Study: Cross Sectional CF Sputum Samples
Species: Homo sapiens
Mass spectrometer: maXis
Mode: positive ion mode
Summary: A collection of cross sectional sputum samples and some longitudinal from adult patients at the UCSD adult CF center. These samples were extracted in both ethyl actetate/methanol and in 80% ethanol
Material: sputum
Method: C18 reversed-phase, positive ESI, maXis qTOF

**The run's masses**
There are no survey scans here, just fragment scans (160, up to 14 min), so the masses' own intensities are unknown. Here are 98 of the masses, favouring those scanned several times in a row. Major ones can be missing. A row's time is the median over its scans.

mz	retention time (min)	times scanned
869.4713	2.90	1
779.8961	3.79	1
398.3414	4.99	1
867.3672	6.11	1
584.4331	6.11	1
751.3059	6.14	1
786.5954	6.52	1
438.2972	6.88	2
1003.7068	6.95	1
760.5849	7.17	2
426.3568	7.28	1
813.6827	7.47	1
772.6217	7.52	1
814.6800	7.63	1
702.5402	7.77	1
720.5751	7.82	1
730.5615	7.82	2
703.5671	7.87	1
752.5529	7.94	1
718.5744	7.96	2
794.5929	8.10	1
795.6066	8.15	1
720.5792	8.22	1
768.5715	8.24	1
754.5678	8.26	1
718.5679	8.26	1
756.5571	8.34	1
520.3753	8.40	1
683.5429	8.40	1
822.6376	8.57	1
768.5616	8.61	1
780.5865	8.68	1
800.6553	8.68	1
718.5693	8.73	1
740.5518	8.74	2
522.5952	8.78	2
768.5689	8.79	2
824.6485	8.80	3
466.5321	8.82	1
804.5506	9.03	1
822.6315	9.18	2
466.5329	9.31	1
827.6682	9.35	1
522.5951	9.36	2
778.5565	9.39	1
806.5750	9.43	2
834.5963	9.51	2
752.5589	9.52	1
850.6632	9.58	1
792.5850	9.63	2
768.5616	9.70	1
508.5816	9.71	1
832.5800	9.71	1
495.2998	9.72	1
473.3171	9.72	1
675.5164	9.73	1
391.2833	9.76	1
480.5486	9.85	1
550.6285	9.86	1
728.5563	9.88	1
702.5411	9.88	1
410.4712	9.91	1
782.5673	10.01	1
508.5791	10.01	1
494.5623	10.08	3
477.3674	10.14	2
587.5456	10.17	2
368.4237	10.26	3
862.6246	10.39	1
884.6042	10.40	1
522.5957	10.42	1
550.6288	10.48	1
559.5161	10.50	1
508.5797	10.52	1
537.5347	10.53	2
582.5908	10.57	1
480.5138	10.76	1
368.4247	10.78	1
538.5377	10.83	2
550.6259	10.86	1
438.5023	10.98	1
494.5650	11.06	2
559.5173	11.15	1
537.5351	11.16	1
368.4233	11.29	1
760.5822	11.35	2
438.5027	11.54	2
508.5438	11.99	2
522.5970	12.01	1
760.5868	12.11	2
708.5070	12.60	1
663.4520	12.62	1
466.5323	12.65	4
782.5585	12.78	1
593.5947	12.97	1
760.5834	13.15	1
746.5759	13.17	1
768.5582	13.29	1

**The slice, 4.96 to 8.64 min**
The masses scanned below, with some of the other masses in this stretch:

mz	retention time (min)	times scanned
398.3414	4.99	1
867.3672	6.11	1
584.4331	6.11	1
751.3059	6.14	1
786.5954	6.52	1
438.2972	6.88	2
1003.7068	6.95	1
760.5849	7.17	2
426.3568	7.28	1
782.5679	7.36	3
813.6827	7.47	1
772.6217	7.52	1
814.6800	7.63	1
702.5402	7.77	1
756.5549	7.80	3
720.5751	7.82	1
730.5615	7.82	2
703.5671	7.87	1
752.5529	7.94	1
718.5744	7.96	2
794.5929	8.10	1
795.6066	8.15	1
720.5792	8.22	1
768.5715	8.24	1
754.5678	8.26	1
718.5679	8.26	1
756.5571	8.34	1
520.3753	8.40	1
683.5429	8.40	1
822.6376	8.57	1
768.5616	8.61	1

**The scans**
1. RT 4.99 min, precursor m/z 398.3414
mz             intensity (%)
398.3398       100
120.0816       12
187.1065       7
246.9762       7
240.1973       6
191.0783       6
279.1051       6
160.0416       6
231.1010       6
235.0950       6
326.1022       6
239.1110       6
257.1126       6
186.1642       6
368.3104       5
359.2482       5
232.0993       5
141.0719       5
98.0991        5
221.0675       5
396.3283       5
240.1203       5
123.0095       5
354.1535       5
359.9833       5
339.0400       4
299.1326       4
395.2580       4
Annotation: Tentative composition C27H44NO+.

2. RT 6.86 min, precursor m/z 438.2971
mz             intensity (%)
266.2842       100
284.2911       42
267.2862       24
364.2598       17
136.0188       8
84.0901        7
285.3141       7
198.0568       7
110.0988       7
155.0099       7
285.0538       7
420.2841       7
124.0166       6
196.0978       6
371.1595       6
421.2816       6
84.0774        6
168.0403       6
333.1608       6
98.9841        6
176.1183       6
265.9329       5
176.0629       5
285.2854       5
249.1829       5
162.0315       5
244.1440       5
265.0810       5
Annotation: Probably LPE O-16:1, C21H44NO6P, as [M+H]+. Confidence 0.70.
Peaks: 98.9841 = H4O4P+; 124.0166 = C2H7NO3P+; 155.0099 = C3H8O5P+; 162.0315 = C5H9NO3P+; 196.0978 = C10H14NO3+; 266.2842 = C18H36N+; 285.3141 = C19H41O+; 364.2598 = C18H39NO4P+ loss of C3H6O2

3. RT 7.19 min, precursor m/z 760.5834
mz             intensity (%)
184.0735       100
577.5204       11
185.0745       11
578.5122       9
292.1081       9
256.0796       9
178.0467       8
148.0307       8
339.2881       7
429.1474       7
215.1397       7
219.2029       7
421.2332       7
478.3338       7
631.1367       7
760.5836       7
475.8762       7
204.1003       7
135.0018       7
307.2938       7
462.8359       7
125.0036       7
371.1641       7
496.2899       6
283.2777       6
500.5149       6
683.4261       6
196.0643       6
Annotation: Lipid PC 34:1 (C42H82NO8P, [M+H]+); chains and positions are not fixed. Confidence 1.00.
Peaks: 292.1081 = C15H19NO3P+; 339.2881 = C21H39O3+; 421.2332 = C20H38O7P+; 577.5204 = C37H69O4+; 578.5122 = C36H68NO4+; 760.5836 = precursor

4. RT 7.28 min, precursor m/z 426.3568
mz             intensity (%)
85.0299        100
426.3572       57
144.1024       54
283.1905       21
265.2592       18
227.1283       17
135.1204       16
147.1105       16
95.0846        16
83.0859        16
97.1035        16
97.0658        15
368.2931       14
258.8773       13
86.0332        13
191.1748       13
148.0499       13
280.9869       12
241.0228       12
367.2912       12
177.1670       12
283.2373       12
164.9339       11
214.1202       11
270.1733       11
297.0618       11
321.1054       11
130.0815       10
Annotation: Ion formula C25H48NO4+; adduct and structure open.

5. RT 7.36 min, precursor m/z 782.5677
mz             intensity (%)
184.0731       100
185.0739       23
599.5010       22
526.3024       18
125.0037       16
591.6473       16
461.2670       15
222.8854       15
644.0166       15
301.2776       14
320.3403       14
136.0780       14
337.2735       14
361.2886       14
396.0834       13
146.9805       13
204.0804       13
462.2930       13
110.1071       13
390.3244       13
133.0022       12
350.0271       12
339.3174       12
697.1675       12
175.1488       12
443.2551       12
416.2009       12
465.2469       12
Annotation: C44H81NO8P+; most likely C44H80NO8P as [M+H]+. No structure assigned.

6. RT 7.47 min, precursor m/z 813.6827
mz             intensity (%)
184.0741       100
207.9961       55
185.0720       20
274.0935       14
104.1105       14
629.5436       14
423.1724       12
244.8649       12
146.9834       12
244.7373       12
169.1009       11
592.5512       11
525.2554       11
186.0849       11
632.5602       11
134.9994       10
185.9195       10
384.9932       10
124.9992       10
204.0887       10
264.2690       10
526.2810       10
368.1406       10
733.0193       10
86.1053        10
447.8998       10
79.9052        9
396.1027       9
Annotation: Tentative composition C47H94N2O6P+.

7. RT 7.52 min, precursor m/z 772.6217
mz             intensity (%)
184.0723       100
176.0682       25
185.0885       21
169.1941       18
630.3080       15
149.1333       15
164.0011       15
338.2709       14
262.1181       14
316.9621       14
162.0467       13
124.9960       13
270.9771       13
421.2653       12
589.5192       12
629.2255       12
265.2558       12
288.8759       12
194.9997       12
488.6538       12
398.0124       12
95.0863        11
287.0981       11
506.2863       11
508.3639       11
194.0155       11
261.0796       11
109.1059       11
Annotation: Probably PC O-36:2, C44H86NO7P, as [M+H]+.

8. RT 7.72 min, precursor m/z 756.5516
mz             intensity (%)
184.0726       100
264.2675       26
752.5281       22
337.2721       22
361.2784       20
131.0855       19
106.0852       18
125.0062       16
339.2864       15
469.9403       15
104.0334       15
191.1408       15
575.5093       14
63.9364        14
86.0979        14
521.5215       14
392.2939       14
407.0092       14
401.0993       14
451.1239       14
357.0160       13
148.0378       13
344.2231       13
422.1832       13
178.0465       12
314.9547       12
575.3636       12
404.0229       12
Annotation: Lipid: PC 34:3 (C42H78NO8P, [M+H]+). Only the total of carbons and double bonds is known.
Peaks: 104.0334 = C3H6NO3+; 106.0852 = C4H12NO2+; 131.0855 = C10H11+; 264.2675 = C18H34N+; 337.2721 = C21H37O3+; 344.2231 = C21H30NO3+; 361.2784 = C26H35N+•

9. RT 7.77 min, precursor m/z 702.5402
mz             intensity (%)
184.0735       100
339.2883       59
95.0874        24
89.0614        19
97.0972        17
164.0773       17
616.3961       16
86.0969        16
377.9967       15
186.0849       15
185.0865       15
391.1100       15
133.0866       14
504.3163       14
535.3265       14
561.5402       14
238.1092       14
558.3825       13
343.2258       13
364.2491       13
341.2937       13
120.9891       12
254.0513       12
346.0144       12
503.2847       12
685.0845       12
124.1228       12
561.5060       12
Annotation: Tentative composition C39H77NO7P+.

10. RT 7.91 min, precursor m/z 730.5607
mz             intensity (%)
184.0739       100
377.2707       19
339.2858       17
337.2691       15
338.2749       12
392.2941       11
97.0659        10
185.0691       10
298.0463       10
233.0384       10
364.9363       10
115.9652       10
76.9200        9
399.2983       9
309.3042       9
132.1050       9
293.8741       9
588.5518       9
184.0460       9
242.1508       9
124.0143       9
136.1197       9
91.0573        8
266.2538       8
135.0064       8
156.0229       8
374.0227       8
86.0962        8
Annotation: Low-mass fragments fit 86.0962 C5H12N+. Formula: undetermined. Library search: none.

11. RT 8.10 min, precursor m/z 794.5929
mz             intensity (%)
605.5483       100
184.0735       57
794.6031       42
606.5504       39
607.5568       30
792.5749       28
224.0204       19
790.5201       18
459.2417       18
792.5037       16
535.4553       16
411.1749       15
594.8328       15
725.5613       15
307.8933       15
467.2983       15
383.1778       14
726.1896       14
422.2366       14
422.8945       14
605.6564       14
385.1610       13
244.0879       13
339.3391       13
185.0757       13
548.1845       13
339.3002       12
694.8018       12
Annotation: Precursor ion composition C42H85NO10P+; no structure assigned.
Peaks: 224.0204 = C9H6NO6+; 535.4553 = C30H63O7+; 605.5483 = C39H73O4+

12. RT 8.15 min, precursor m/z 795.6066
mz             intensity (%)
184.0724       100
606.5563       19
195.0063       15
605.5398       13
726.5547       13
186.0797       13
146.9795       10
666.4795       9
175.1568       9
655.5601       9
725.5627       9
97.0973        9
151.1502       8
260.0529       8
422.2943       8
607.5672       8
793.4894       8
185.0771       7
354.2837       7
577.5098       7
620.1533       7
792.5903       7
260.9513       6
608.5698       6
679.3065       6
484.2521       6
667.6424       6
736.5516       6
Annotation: Tentatively the lipid PC O-38:5 (C46H84NO7P, [M+H]+). What was isolated is the M+1 isotope of that ion. Confidence 0.59.

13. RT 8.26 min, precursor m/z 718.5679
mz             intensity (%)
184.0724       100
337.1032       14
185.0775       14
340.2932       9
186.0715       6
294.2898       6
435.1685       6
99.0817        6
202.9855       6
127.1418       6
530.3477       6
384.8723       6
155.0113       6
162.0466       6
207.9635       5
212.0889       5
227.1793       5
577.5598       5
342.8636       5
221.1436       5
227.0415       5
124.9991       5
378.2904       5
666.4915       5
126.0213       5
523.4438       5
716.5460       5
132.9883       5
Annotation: Tentatively the lipid PC O-32:1 (C40H80NO7P, [M+H]+). This scan alone may not settle the call. Confidence 0.64.
Peaks: 124.9991 = C2H6O4P+; 155.0113 = C3H8O5P+; 227.1793 = C17H23+

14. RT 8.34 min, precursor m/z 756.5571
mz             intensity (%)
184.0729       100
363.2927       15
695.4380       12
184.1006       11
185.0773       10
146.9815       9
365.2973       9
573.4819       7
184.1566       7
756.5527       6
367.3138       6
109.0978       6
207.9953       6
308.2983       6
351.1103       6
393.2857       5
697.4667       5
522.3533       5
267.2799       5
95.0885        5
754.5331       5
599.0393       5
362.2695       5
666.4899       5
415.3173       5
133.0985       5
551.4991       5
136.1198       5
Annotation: Tentatively the lipid PC 34:3 (C42H78NO8P, [M+H]+). This scan alone may not settle the call. Confidence 0.67.
Peaks: 362.2695 = C22H36NO3+; 363.2927 = C26H37N+•; 522.3533 = C26H53NO7P+; 756.5527 = precursor

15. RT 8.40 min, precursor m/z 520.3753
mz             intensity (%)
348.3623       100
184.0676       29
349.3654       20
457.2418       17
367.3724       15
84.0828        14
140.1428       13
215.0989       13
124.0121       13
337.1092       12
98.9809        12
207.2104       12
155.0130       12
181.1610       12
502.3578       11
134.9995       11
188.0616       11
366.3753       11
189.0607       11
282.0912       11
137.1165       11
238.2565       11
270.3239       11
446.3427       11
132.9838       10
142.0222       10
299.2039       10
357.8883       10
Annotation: Tentative composition C27H55NO6P+. This scan alone may not settle the call.

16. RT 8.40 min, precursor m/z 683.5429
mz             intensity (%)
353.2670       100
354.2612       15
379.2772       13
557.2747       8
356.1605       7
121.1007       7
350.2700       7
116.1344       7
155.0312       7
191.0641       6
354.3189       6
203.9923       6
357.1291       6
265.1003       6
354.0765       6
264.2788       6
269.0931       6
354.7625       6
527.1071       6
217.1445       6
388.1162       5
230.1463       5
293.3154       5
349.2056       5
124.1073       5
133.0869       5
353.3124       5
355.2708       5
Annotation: Tentative composition C38H76NaO8+. This scan alone may not settle the call. Confidence 0.89.
Peaks: 121.1007 = C9H13+; 155.0312 = C5H8NaO4+; 217.1445 = C11H21O4+

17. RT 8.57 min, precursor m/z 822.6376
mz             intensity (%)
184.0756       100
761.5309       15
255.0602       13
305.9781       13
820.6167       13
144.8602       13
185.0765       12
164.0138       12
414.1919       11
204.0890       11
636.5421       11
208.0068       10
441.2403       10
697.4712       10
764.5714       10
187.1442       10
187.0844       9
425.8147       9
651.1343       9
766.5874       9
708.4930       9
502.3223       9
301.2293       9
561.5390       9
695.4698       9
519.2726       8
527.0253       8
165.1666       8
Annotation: C48H89NO7P+; most likely C48H88NO7P as [M+H]+. No structure assigned. Confidence 0.75.
Peaks: 708.4930 = C40H71NO7P+

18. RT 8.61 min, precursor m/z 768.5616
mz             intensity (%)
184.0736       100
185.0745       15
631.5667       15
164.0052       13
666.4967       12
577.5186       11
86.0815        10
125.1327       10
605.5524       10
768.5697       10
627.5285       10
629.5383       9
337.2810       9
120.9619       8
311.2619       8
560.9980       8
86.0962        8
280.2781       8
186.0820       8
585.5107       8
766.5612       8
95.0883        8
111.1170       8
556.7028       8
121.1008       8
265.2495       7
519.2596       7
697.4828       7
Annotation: Low-mass fragments fit 125.1327 C9H17+, 121.1008 C9H13+, 111.1170 C8H15+, 86.0962 C5H12N+. Formula: undetermined. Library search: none.

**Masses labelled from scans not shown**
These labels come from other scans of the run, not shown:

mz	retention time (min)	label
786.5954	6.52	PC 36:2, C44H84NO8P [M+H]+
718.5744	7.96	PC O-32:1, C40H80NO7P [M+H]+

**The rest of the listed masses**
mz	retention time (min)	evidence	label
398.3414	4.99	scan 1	tentatively C27H44NO+
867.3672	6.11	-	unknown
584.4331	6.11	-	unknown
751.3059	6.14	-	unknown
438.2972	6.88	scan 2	likely LPE O-16:1, C21H44NO6P [M+H]+
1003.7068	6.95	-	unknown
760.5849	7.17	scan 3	PC 34:1, C42H82NO8P [M+H]+
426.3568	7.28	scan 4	probably C25H48NO4+
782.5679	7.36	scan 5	probably C44H80NO8P [M+H]+
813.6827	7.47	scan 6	tentatively C47H94N2O6P+
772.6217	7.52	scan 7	likely PC O-36:2, C44H86NO7P [M+H]+
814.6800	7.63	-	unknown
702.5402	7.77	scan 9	tentatively C39H77NO7P+
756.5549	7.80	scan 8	PC 34:3, C42H78NO8P [M+H]+
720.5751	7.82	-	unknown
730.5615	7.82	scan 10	unknown
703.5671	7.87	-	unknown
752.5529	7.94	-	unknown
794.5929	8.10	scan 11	C42H85NO10P+
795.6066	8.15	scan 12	perhaps an isotope peak of C46H85NO7P+
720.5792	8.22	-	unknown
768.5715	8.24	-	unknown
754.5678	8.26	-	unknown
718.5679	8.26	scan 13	tentatively PC O-32:1, C40H80NO7P [M+H]+
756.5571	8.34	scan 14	tentatively PC 34:3, C42H78NO8P [M+H]+
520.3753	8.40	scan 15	tentatively C27H55NO6P+
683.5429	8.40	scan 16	tentatively C38H76NaO8+
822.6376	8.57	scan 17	probably C48H88NO7P [M+H]+
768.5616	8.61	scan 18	unknown